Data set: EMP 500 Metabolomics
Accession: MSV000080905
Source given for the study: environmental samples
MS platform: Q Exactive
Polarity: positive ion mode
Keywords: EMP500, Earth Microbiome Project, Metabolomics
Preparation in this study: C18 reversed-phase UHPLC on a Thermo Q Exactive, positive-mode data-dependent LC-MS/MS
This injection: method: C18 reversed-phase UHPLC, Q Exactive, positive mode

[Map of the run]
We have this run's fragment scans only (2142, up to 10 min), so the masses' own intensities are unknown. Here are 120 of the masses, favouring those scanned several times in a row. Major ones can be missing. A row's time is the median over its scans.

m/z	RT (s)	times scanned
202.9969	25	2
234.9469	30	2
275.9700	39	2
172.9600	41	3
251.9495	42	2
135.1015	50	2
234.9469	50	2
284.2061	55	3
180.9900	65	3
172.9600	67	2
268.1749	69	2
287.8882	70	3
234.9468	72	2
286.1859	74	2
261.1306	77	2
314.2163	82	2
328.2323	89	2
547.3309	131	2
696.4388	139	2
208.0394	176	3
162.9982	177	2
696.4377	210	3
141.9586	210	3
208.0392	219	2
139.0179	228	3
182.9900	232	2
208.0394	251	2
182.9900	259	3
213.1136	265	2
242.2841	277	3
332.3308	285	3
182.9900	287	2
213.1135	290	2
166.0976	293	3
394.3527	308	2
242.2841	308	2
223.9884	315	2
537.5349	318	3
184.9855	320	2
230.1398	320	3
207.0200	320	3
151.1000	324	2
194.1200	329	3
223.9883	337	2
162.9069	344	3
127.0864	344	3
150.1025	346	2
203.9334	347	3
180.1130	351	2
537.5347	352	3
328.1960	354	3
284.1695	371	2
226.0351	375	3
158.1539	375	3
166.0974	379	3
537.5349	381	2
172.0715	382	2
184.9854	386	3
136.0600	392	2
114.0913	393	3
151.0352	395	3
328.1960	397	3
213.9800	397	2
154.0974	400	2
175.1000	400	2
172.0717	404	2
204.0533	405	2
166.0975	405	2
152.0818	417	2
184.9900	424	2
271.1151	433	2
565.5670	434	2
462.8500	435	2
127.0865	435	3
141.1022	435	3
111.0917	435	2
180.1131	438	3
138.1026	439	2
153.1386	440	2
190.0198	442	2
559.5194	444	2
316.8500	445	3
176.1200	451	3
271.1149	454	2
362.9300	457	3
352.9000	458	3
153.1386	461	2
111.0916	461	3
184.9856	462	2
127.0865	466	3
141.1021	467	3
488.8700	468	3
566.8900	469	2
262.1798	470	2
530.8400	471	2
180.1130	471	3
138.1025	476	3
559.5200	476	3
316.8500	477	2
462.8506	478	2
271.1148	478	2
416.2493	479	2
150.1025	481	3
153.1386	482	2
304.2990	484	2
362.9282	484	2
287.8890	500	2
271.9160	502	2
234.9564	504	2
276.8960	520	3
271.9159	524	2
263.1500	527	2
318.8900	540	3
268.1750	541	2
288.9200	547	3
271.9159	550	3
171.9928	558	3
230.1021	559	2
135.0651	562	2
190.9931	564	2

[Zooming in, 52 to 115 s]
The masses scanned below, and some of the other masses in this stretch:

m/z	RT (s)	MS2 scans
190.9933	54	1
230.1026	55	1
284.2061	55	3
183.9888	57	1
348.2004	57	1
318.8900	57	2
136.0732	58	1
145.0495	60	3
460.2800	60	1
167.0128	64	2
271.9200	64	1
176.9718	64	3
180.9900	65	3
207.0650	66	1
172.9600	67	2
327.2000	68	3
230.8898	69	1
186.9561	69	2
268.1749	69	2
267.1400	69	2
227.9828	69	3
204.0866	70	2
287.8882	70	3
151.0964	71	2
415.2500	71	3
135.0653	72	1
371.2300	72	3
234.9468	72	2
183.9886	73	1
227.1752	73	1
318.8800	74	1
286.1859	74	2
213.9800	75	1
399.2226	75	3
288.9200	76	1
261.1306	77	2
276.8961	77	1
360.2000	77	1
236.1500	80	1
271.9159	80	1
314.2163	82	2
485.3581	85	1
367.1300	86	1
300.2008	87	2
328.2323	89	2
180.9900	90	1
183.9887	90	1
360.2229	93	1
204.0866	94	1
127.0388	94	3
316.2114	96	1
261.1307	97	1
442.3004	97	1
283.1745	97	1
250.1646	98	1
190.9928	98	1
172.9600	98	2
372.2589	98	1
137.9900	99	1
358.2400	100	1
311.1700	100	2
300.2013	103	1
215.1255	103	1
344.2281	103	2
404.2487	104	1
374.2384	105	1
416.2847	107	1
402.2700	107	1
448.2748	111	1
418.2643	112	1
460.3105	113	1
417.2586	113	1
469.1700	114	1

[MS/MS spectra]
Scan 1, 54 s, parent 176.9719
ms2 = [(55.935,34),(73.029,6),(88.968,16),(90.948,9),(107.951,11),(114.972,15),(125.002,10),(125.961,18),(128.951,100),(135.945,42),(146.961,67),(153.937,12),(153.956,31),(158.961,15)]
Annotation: Reads as inorganic or metal-containing ion. Confidence 0.80.

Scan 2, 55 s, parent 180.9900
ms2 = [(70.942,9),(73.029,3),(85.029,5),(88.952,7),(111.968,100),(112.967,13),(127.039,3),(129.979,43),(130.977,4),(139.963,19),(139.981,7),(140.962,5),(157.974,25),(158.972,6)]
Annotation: Reads as inorganic or metal-containing ion. Confidence 0.80.

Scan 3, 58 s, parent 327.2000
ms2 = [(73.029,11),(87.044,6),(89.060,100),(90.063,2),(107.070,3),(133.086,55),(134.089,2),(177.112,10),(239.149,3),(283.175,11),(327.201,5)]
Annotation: Likely heptaethylene glycol, OCCOCCOCCOCCOCCOCCOCCO (C14H30O8, [M+H]+). Confidence 0.74. Likely class: Organooxygen compounds.
Peak assignments: 73.029 C3H5O2+; 87.044 C4H7O2+; 89.060 C4H9O2+ (*CCOCCO); 177.112 C8H17O4+ (*CCOCCOCCOCCO); 283.175 C12H27O7+ (C2H4O lost); 327.201 precursor
Possible structures for C14H30O8 [M+H]+ (probability): 74% heptaethylene glycol, OCCOCCOCCOCCOCCOCCOCCO; 26% other

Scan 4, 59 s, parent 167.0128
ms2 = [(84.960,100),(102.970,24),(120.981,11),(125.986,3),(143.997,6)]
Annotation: Reads as inorganic or metal-containing ion. Confidence 0.80.

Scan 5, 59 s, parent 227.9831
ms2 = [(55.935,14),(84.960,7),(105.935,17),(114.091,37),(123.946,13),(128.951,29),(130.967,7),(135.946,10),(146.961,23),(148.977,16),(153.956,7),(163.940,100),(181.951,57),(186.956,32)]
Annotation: Reads as inorganic or metal-containing ion. Confidence 0.80.

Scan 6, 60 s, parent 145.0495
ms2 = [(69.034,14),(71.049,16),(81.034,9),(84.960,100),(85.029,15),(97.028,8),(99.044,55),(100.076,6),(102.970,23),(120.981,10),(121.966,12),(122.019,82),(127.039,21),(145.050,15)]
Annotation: Best ion formula, uncertain: C6H9O4+. Much of the strong signal is not assigned to this ion.

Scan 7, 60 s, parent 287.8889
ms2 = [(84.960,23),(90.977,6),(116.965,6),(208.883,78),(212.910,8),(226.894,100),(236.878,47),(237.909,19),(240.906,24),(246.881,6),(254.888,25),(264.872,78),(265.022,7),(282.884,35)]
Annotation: Reads as inorganic or metal-containing ion. Confidence 0.80.

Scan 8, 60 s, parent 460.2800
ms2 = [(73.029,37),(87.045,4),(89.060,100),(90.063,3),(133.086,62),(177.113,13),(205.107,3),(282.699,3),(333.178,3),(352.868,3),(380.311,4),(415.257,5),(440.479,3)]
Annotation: Tentative formulas, best first: C21H44NNaO6P+, score 0.55. If right, neutral C21H44NO6P, [M+Na]+. If C21H44NNaO6P+: assigned product ions: 415.257 C20H41NaO5P+, 73.029 C3H5O2+.

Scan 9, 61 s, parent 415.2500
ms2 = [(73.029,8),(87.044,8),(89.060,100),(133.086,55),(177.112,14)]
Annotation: Tentative formulas, best first: C22H39O5S+, score 0.11. Low-mass fragments fit 89.060 C4H9O2+, 87.044 C4H7O2+, 73.029 C3H5O2+.

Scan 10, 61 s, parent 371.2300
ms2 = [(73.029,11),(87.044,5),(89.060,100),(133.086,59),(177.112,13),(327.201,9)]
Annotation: [M+H]+ of C16H34O9; probably Octaethylene glycol, OCCOCCOCCOCCOCCOCCOCCOCCO or a near isomer. Confidence 0.77.
Peak assignments: 73.029 C3H5O2+; 87.044 C4H7O2+; 89.060 C4H9O2+; 177.112 C8H17O4+; 327.201 C14H31O8+ (C2H4O lost)
Possible structures for C16H34O9 [M+H]+ (probability): 46% Octaethylene glycol, OCCOCCOCCOCCOCCOCCOCCOCCO; 54% other

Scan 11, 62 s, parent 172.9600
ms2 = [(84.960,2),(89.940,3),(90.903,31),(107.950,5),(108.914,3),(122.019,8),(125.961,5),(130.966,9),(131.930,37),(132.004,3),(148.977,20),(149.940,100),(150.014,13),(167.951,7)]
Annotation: Reads as inorganic or metal-containing ion. Confidence 0.80.

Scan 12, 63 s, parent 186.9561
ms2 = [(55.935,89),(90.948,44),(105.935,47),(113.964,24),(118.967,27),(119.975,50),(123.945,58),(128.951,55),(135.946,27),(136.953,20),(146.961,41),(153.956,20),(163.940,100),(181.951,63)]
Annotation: Reads as inorganic or metal-containing ion. Confidence 0.80.

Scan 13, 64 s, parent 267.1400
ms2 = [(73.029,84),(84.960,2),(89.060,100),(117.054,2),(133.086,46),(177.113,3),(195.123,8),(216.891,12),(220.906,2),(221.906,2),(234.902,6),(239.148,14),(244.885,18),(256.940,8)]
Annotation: Low-mass fragments fit 89.060 C4H9O2+, 73.029 C3H5O2+.

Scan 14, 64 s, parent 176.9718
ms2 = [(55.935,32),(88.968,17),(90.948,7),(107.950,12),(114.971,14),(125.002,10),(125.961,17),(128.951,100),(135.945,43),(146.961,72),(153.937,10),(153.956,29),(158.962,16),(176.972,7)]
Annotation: Reads as inorganic or metal-containing ion. Confidence 0.80.

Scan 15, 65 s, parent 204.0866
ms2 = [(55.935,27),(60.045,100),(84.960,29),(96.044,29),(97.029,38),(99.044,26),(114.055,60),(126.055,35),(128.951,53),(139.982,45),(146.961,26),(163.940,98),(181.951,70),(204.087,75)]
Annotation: The ion is C8H14NO5+. Much of the strong signal is not assigned to this ion.

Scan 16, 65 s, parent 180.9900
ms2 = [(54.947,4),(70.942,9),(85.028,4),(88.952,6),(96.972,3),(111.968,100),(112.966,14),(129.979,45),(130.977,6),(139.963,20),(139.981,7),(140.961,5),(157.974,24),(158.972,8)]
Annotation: Reads as inorganic or metal-containing ion. Confidence 0.80.

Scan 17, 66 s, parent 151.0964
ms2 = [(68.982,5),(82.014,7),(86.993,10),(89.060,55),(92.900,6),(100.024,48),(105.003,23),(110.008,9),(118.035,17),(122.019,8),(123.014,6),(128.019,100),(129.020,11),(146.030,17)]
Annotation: The ion is C6H15O4+. Much of the strong signal is not assigned to this ion.

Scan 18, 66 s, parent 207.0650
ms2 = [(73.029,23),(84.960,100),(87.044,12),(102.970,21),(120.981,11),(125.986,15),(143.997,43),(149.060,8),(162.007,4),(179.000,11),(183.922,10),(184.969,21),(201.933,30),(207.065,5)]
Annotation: The ion is C11H11O4+. A better scan would help confirm this. Much of the strong signal is not assigned to this ion.

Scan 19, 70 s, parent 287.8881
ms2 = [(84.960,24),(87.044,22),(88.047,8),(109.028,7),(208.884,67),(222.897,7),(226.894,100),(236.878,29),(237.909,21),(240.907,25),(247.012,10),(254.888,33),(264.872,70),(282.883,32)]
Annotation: Reads as inorganic or metal-containing ion. Confidence 0.80.

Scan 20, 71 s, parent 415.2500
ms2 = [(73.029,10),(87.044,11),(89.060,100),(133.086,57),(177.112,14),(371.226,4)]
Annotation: Tentative formulas, best first: C22H39O5S+, score 0.38. Low-mass fragments fit 89.060 C4H9O2+, 87.044 C4H7O2+, 73.029 C3H5O2+.

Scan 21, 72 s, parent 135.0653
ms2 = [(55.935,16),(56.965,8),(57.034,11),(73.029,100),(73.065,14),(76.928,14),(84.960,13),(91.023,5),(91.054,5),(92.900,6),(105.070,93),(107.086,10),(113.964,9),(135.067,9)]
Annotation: Ion C5H11O4+, likely [M+H]+ of C5H10O4; structure open.

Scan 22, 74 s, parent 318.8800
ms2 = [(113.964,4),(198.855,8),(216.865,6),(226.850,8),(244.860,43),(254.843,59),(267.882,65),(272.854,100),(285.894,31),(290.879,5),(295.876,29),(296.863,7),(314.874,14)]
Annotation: Reads as inorganic or metal-containing ion. Confidence 0.80.

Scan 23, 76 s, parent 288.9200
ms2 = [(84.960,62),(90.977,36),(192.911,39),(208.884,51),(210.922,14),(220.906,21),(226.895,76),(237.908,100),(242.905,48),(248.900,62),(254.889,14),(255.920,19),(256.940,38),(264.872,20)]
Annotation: Reads as inorganic or metal-containing ion. Confidence 0.80.

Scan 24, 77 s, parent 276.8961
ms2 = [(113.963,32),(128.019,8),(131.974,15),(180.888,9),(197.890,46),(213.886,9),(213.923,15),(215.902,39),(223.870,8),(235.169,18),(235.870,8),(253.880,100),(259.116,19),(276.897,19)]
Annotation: Reads as inorganic or metal-containing ion. Confidence 0.80.

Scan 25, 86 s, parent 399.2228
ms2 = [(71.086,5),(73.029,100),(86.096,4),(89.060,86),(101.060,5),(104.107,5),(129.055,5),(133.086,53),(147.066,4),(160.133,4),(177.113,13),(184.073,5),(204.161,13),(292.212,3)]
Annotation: Ion C17H35O10+, likely [M+H]+ of C17H34O10; structure open. Confidence 0.91.
Peak assignments: 71.086 C5H11+; 73.029 C3H5O2+; 89.060 C4H9O2+; 101.060 C5H9O2+; 129.055 C6H9O3+; 147.066 C6H11O4+; 177.113 C8H17O4+
Possible structures for C17H34O10 [M+H]+ (probability): 17% O=COCCOCCOCCOCCOCCOCCOCCOCCO (in silico); 15% O=C(O)CCOCCOCCOCCOCCOCCOCCOCCO; 68% other

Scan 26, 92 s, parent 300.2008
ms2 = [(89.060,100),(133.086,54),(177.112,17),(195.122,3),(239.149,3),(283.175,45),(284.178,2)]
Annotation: C12H26O7, seen as [M+NH4]+; assigned to Hexaethylene glycol, OCCOCCOCCOCCOCCOCCO. Confidence 0.95. Likely class: Organooxygen compounds.
Peak assignments: 89.060 C4H9O2+ (*CCOCCO); 283.175 C12H27O7+ (NH3 lost)
Possible structures for C12H26O7 [M+NH4]+ (probability): 95% Hexaethylene glycol, OCCOCCOCCOCCOCCOCCO; 5% other

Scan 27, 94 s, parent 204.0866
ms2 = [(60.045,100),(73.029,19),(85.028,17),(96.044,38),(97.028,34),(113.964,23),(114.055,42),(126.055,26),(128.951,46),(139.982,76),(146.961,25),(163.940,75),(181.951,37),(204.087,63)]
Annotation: The ion is C8H14NO5+. Confidence 0.99.
Peak assignments: 60.045 C2H6NO+; 73.029 C3H5O2+; 85.028 C4H5O2+; 96.044 C5H6NO+; 97.028 C5H5O2+; 114.055 C5H8NO2+ (C3H6O3 lost); 126.055 C6H8NO2+ (C2H6O3 lost); 204.087 precursor

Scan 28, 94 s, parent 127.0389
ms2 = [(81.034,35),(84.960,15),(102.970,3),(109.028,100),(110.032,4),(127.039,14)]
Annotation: The ion is C6H7O3+. Confidence 1.00.
Peak assignments: 81.034 C5H5O+ (CH2O2 lost); 109.028 C6H5O2+ (H2O lost); 127.039 precursor

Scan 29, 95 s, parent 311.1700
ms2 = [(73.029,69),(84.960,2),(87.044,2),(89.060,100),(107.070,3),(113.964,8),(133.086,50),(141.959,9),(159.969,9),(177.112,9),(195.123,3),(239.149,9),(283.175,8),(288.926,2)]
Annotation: Ion C13H27O8+, likely [M+H]+ of C13H26O8; structure open. Confidence 0.97. Likely class: Carboxylic acids and derivatives.
Peak assignments: 73.029 C3H5O2+; 89.060 C4H9O2+; 177.112 C8H17O4+; 239.149 C10H23O6+ (C3H4O2 lost); 283.175 C12H27O7+ (CO lost)
Possible structures for C13H26O8 [M+H]+ (probability): 57% O=COCCOCCOCCOCCOCCOCCO; 3% O=C(O)CCOCCOCCOCCOCCOCCO; 40% other

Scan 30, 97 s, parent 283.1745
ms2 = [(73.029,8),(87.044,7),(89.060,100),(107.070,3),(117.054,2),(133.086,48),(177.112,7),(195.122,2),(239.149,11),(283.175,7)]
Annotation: Level 2: Hexaethylene glycol | C12H26O7 | [M+H]+ | OCCOCCOCCOCCOCCOCCO. (Organic oxygen compounds > Organooxygen compounds).
Peak assignments: 87.044 C4H7O2+; 89.060 C4H9O2+ (*CCOCCO); 177.112 C8H17O4+ (*CCOCCOCCOCCO); 195.122 C8H19O5+ (*OCCOCCOCCOCCO); 239.149 C10H23O6+ (C2H4O lost); 283.175 precursor

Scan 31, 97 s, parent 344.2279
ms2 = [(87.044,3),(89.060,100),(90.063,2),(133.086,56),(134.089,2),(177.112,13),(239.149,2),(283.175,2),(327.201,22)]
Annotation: C14H30O8, seen as [M+NH4]+; assigned to heptaethylene glycol, OCCOCCOCCOCCOCCOCCOCCO. Confidence 0.96. Likely class: Organooxygen compounds.
Peak assignments: 89.060 C4H9O2+ (*CCOCCO); 177.112 C8H17O4+ (*CCOCCOCCOCCO); 327.201 C14H31O8+ (NH3 lost)
Possible structures for C14H30O8 [M+NH4]+ (probability): 96% heptaethylene glycol, OCCOCCOCCOCCOCCOCCOCCO; 4% other

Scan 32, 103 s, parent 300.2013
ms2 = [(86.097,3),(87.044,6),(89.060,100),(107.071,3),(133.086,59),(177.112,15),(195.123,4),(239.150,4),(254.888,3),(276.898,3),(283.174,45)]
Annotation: C12H26O7, seen as [M+NH4]+; assigned to Hexaethylene glycol, OCCOCCOCCOCCOCCOCCO. Confidence 0.94. Likely class: Organooxygen compounds.
Peak assignments: 87.044 C4H7O2+; 89.060 C4H9O2+ (*CCOCCO); 283.174 C12H27O7+ (NH3 lost)
Possible structures for C12H26O7 [M+NH4]+ (probability): 94% Hexaethylene glycol, OCCOCCOCCOCCOCCOCCO; 6% other

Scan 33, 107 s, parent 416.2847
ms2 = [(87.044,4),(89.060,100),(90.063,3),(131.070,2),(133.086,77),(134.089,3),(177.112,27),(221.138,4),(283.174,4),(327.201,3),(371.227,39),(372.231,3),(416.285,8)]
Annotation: Ion C18H42NO9+, likely [M+NH4]+ of C18H38O9; structure open. Confidence 0.84. Likely class: Organooxygen compounds.
Peak assignments: 89.060 C4H9O2+; 177.112 C8H17O4+; 221.138 C10H21O5+; 371.227 C16H35O9+ (C2H7N lost); 416.285 precursor
Possible structures for C18H38O9 [M+NH4]+ (probability): 41% 3,6,9,12,15,18,21,24-octaoxahexacosan-1-ol, CCOCCOCCOCCOCCOCCOCCOCCOCCO; 59% other

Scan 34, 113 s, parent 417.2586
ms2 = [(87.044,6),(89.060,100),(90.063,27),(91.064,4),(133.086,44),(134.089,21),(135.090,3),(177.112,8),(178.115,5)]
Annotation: Likely Nonaethylene glycol, OCCOCCOCCOCCOCCOCCOCCOCCOCCO (C18H38O10, [M+H]+). The selected precursor is its M+2 isotope peak. Confidence 0.74.

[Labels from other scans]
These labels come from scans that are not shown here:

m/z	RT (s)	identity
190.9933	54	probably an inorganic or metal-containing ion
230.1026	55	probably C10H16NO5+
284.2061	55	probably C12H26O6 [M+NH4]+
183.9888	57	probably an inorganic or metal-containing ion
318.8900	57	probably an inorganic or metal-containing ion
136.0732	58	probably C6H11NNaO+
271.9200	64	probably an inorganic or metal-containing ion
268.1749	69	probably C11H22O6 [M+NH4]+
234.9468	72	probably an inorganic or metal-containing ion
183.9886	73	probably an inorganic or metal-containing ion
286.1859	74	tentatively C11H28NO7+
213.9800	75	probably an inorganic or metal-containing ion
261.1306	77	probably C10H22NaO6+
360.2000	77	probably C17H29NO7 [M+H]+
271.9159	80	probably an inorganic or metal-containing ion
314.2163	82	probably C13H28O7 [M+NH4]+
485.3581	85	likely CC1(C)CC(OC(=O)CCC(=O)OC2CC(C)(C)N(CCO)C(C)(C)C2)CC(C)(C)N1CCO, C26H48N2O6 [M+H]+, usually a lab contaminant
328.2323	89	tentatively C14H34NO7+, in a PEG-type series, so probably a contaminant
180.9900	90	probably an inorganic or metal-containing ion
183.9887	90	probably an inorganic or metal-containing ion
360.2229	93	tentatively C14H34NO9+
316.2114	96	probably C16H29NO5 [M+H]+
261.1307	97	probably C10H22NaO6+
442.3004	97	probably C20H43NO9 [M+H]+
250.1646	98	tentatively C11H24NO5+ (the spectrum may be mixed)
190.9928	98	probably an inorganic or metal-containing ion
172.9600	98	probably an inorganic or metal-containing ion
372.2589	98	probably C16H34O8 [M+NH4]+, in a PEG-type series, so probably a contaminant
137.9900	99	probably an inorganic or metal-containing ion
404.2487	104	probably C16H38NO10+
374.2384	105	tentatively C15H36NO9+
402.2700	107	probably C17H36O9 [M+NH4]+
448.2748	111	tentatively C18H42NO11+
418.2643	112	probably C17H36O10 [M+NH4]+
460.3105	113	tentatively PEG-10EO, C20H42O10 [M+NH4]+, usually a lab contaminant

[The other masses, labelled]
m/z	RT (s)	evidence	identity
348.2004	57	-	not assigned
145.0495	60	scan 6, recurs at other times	tentatively C6H9O4+ (the spectrum may be mixed) (perhaps background, or a peak's tail)
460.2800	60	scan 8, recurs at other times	not assigned (perhaps background, or a peak's tail)
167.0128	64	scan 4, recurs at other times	probably an inorganic or metal-containing ion (perhaps background, or a peak's tail)
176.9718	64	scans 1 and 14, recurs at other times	probably an inorganic or metal-containing ion (perhaps background, or a peak's tail)
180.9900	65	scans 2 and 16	probably an inorganic or metal-containing ion
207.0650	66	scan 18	probably C11H11O4+ (the spectrum may be mixed)
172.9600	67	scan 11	probably an inorganic or metal-containing ion
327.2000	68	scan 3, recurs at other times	likely heptaethylene glycol, C14H30O8 [M+H]+, usually a lab contaminant (perhaps background, or a peak's tail)
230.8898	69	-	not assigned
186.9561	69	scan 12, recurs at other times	probably an inorganic or metal-containing ion (perhaps background, or a peak's tail)
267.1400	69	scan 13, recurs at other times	not assigned (perhaps background, or a peak's tail)
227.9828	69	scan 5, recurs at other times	probably an inorganic or metal-containing ion (perhaps background, or a peak's tail)
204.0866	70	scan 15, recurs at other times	probably C8H14NO5+ (the spectrum may be mixed) (perhaps background, or a peak's tail)
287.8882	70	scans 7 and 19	probably an inorganic or metal-containing ion
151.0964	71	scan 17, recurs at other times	probably C6H15O4+ (the spectrum may be mixed) (perhaps background, or a peak's tail)
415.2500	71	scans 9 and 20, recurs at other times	not assigned (perhaps background, or a peak's tail)
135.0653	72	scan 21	probably C5H10O4 [M+H]+
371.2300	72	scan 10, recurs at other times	likely Octaethylene glycol or an isomer, C16H34O9 [M+H]+, usually a lab contaminant (perhaps background, or a peak's tail)
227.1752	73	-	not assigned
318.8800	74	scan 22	probably an inorganic or metal-containing ion
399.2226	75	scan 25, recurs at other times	probably C17H34O10 [M+H]+ (perhaps background, or a peak's tail)
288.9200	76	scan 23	probably an inorganic or metal-containing ion
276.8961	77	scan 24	probably an inorganic or metal-containing ion
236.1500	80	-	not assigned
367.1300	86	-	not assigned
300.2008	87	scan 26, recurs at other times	Hexaethylene glycol, C12H26O7 [M+NH4]+, usually a lab contaminant (perhaps background, or a peak's tail)
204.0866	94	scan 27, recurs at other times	C8H14NO5+ (perhaps background, or a peak's tail)
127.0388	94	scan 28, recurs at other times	C6H7O3+ (perhaps background, or a peak's tail)
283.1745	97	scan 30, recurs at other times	putatively Hexaethylene glycol, C12H26O7 [M+H]+, usually a lab contaminant (perhaps background, or a peak's tail)
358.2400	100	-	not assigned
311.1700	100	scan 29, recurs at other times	probably C13H26O8 [M+H]+ (perhaps background, or a peak's tail)
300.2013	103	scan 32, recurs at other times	Hexaethylene glycol, C12H26O7 [M+NH4]+, usually a lab contaminant (perhaps background, or a peak's tail)
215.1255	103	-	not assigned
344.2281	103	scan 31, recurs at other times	heptaethylene glycol, C14H30O8 [M+NH4]+, usually a lab contaminant (perhaps background, or a peak's tail)
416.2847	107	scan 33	probably C18H38O9 [M+NH4]+, in a PEG-type series, so probably a contaminant
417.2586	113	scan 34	perhaps an isotope peak of C18H39O10+
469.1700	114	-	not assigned